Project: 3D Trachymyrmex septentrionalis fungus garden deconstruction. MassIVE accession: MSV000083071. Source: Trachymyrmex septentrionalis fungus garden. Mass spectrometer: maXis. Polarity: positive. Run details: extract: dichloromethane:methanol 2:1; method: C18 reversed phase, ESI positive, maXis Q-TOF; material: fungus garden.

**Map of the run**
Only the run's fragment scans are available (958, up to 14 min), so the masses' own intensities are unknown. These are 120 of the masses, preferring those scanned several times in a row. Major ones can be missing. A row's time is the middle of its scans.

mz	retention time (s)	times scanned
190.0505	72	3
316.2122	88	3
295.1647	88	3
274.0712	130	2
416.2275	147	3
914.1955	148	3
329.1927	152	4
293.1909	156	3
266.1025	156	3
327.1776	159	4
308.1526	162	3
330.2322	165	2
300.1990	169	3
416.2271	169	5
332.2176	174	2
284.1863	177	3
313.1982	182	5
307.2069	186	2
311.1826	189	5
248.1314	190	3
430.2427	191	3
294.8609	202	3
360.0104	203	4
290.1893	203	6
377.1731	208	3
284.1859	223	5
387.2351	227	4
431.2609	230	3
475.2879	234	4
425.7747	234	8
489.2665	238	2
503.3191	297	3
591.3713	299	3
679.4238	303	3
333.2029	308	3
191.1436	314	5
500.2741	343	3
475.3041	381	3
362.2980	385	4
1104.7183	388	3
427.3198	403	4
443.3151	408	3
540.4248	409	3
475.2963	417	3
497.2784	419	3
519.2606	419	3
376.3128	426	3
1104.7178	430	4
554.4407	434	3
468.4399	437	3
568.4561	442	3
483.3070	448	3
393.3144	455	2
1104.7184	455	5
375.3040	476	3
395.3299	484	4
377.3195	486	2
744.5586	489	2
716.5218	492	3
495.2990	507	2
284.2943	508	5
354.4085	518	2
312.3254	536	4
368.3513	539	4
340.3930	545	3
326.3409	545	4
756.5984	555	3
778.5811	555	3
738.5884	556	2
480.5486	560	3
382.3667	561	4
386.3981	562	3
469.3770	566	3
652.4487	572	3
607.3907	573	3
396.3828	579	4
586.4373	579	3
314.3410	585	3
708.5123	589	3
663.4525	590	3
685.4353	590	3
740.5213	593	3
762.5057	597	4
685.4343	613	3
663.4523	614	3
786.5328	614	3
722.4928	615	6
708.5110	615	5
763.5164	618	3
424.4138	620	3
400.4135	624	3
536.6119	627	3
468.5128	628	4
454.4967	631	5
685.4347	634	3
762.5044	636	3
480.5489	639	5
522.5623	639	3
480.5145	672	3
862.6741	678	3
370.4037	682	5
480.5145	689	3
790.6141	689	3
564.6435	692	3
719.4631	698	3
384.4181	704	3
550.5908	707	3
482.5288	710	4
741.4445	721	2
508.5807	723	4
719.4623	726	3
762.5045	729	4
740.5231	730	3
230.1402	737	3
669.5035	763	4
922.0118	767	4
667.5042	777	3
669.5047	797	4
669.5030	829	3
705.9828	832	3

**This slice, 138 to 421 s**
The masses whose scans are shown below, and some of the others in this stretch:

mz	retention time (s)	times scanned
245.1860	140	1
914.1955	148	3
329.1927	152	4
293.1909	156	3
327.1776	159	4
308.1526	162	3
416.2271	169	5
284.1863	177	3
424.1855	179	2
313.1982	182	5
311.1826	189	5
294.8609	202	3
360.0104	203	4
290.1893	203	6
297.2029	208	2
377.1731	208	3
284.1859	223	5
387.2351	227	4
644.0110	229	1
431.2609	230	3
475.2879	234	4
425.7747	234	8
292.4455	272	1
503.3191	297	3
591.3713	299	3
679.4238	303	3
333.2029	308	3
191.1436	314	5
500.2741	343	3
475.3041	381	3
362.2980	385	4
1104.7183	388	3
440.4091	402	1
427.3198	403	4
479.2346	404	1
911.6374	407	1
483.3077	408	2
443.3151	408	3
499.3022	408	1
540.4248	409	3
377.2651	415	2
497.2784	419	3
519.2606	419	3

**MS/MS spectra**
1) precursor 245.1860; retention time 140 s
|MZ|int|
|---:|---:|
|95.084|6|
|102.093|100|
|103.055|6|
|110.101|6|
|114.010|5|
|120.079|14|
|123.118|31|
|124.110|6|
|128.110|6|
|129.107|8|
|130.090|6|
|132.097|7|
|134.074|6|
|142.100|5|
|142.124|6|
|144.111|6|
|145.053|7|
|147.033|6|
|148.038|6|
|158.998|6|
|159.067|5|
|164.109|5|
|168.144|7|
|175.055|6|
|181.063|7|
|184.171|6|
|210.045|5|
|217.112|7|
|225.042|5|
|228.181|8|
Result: Low-mass fragments fit 142.124 C8H16NO+. No formula scored well. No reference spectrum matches.

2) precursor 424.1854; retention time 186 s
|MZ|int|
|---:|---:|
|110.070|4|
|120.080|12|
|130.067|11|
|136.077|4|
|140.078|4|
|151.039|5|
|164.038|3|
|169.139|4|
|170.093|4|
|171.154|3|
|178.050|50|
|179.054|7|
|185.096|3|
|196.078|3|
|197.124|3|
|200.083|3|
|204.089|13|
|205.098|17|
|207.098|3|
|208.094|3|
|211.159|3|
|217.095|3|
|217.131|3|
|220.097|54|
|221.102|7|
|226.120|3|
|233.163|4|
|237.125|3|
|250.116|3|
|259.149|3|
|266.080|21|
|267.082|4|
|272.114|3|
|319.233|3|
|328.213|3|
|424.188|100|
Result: C23H26N3O5+; most likely C23H25N3O5 as [M+H]+. No structure assigned. A better scan would help confirm this.
Peaks:
  120.080: C8H10N+
  136.077: C8H10NO+
  151.039: C8H7O3+
  170.093: C7H12N3O2+
  178.050: C9H8NO3+
  185.096: C13H13O+
  200.083: C11H10N3O+
  204.089: C11H12N2O2+•
  205.098: C11H13N2O2+
  207.098: C7H15N2O5+
  208.094: C6H14N3O5+
  220.097: C12H14NO3+
  226.120: C10H16N3O3+ loss of C13H10O2
  237.125: C12H17N2O3+ loss of C11H9NO2
  259.149: C20H19+ loss of C3H7N3O5
  266.080: C11H12N3O5+ loss of C12H14
  424.188: C23H26N3O5+ (precursor)

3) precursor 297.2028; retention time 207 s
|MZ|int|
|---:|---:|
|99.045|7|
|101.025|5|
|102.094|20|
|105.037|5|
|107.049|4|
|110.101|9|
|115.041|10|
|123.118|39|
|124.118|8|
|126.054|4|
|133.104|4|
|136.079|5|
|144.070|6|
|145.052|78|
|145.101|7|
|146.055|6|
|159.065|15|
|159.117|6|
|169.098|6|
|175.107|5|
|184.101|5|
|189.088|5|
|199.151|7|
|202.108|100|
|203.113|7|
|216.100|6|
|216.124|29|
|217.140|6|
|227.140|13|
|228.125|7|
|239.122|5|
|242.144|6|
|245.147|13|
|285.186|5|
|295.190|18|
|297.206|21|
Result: No formula scored well. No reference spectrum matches.

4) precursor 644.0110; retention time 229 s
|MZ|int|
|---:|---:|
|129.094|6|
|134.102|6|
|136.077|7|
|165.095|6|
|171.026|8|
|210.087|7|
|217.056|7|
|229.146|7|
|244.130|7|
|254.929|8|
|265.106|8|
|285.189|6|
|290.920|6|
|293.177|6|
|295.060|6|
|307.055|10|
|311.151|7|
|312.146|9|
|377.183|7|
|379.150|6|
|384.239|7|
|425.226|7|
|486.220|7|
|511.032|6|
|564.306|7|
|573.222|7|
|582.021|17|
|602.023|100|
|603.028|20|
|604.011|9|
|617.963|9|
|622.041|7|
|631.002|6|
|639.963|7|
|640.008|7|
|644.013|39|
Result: Low-mass fragments fit 136.077 C8H10NO+. No formula scored well. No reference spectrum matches.

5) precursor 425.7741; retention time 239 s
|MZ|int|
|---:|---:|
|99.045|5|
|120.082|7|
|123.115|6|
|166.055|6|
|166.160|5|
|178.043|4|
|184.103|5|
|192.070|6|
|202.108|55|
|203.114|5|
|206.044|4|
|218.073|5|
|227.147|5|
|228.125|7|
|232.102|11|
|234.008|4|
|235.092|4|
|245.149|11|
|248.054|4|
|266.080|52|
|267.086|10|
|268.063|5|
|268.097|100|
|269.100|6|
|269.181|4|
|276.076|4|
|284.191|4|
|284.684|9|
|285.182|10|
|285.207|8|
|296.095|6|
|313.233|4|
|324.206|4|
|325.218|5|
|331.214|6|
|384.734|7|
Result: Low-mass fragments fit 166.160 C11H20N+, 120.082 C8H10N+, 99.045 C5H7O2+. No formula scored well. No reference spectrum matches.

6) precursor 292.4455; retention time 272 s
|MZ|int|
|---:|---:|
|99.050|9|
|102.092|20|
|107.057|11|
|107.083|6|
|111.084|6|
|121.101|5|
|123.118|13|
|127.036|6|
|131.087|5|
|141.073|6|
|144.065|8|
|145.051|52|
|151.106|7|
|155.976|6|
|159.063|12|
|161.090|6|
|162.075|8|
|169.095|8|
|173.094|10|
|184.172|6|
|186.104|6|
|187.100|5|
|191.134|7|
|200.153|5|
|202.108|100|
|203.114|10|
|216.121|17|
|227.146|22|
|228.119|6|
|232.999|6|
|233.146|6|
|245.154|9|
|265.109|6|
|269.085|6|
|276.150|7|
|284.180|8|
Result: No formula scored well. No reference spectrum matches.

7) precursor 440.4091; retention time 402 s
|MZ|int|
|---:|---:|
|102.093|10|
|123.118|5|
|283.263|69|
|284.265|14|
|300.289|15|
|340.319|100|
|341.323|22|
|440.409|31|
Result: Composition C27H54NO3+; not identified further. A better scan would help confirm this.

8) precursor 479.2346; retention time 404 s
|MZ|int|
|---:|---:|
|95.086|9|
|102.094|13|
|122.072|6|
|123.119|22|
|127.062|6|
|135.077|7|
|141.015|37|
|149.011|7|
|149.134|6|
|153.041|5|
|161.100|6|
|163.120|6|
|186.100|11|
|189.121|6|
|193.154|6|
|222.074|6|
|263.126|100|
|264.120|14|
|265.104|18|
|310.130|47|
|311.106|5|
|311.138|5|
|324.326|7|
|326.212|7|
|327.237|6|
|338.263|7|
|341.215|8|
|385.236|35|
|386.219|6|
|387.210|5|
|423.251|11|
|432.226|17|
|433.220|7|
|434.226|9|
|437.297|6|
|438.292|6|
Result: C22H36N2NaO8+; most likely C22H36N2O8 as [M+Na]+. No structure assigned. A better scan would help confirm this.
Peaks:
  95.086: C7H11+
  135.077: C4H11N2O3+
  149.134: C11H17+
  163.120: C8H16N2Na+
  193.154: C8H21N2O3+
  222.074: C9H13NNaO4+
  264.120: C12H19NNaO4+
  310.130: C15H20NO6+ loss of C7H16NNaO2
  385.236: C19H33N2O6+ loss of C3H3NaO2
  386.219: C19H32NO7+ loss of C3H4NNaO
  387.210: C16H32N2NaO7+ loss of C6H4O
  432.226: C21H33N2NaO6+•

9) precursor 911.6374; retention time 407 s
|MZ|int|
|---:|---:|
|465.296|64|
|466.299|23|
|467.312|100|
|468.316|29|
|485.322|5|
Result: Best ion formula, uncertain: C56H88NaO8+.
Peaks:
  465.296: C28H42NaO4+
  467.312: C28H44NaO4+

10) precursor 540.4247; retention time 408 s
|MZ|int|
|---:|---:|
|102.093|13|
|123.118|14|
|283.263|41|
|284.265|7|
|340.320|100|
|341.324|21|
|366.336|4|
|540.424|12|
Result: Best ion formula, uncertain: C31H58NO6+. A better scan would help confirm this.

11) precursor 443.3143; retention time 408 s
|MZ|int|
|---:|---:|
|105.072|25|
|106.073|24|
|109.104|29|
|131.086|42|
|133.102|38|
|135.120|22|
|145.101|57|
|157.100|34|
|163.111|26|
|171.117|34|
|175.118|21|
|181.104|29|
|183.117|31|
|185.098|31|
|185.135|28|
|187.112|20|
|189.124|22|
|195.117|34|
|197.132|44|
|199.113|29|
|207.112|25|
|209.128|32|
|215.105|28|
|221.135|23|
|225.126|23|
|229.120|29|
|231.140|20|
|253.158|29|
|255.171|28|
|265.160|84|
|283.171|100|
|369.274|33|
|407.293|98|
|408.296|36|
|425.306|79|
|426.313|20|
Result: Composition C28H43O4+; not identified further.

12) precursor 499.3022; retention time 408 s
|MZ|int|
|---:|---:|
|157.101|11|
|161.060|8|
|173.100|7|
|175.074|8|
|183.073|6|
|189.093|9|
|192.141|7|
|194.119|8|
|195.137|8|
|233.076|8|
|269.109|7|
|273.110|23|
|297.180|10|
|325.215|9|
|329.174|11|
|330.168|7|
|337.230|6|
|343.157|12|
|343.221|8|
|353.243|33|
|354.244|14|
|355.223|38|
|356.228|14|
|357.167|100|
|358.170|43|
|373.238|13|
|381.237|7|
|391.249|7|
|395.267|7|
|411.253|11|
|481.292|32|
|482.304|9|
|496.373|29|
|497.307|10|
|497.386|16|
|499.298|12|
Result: Best ion formula, uncertain: C28H44NaO6+.

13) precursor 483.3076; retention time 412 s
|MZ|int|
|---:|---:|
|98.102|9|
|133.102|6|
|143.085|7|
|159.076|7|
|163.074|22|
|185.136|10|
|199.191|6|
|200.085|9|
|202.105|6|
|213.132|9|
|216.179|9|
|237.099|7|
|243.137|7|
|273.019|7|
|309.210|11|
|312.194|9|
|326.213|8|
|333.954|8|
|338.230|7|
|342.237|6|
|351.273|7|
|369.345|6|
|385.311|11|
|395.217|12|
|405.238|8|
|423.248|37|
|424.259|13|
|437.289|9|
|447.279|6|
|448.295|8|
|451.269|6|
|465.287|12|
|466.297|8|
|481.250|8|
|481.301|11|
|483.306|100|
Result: Best ion formula, uncertain: C28H44NaO5+. Another ion of the same compound would help confirm this.

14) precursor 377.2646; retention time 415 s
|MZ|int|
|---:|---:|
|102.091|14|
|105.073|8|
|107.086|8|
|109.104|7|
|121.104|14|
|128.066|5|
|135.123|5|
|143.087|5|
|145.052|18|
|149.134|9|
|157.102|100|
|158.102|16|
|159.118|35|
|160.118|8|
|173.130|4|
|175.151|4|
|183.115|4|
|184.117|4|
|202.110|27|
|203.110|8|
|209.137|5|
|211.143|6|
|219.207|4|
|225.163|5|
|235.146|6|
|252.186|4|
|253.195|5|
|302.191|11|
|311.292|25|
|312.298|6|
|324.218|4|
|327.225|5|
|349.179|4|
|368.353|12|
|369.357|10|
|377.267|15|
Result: Composition C21H38NaO4+; not identified further. Another ion of the same compound would help confirm this.

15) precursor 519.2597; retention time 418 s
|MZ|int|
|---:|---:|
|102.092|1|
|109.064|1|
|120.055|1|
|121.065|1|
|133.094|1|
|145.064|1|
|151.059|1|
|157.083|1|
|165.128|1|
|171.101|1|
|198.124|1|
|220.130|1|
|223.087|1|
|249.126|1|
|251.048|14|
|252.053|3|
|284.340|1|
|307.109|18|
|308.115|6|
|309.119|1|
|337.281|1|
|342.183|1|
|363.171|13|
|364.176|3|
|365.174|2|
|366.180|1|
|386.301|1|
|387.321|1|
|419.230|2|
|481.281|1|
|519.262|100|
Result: Best ion formula, uncertain: C24H40N4NaO5S+. Another ion of the same compound would help confirm this.

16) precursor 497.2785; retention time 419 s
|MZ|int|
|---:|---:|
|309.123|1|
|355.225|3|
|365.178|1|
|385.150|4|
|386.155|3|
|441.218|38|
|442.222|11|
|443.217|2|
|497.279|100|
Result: Tentatively Cc1c(C)c(S(=O)(=O)NC(N)=NCCCC(N)C(=O)OC(C)(C)C)c(C)c2c1OC(C)(C)CC2 (C24H40N4O5S, [M+H]+). A better scan would help confirm this.
Peaks:
  441.218: C20H33N4O5S+ loss of C4H8
  497.279: C24H41N4O5S+ (precursor)
Ranked candidates for C24H40N4O5S [M+H]+:
  Cc1c(C)c(S(=O)(=O)NC(N)=NCCCC(N)C(=O)OC(C)(C)C)c(C)c2c1OC(C)(C)CC2, p=0.53
  something else, p=0.47

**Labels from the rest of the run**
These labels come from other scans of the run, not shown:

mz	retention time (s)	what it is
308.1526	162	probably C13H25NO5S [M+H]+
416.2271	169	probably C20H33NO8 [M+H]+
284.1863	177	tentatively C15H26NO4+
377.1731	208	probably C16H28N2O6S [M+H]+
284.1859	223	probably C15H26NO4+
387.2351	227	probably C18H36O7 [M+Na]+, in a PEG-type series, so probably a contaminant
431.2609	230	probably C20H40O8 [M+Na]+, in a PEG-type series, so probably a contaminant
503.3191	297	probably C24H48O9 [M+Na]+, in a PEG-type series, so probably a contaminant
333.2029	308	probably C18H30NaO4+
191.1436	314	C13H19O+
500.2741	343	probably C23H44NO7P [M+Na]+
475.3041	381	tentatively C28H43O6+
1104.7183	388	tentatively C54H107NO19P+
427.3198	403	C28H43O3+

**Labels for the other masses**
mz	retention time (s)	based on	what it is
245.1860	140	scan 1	unlabelled
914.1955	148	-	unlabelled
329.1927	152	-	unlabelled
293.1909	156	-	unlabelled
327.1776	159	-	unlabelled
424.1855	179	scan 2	probably C23H25N3O5 [M+H]+
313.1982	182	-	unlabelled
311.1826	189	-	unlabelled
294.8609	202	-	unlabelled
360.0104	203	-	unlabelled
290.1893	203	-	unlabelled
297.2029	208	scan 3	unlabelled
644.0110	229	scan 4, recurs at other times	unlabelled (perhaps background, or a peak's tail)
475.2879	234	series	likely a PEG-type polymer or detergent, one of a series with steps of C2H4O
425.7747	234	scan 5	unlabelled
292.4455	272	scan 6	unlabelled
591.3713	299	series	likely a PEG-type polymer or detergent, one of a series with steps of C2H4O
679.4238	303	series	likely a PEG-type polymer or detergent, one of a series with steps of C2H4O
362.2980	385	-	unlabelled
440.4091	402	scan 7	probably C27H54NO3+
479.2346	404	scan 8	probably C22H36N2O8 [M+Na]+
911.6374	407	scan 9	tentatively C56H88NaO8+
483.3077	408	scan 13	tentatively C28H44NaO5+
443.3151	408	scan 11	probably C28H43O4+
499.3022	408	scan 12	tentatively C28H44NaO6+
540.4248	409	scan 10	tentatively C31H58NO6+
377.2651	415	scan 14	probably C21H38NaO4+
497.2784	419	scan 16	tentatively Cc1c(C)c(S(=O)(=O)NC(N)=NCCCC(N)C(=O)OC(C)(C)C)c(C)c2c1OC(C)(C)CC2, C24H40N4O5S [M+H]+
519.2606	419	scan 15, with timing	probably [M+Na]+ of the molecule that gives 497.2784 (C24H40N4O5S)

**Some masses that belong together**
- At 419 s, 2 masses probably come from one molecule, tentatively Cc1c(C)c(S(=O)(=O)NC(N)=NCCCC(N)C(=O)OC(C)(C)C)c(C)c2c1OC(C)(C)CC2 (C24H40N4O5S): 497.2784 [M+H]+ and 519.2606 [M+Na]+.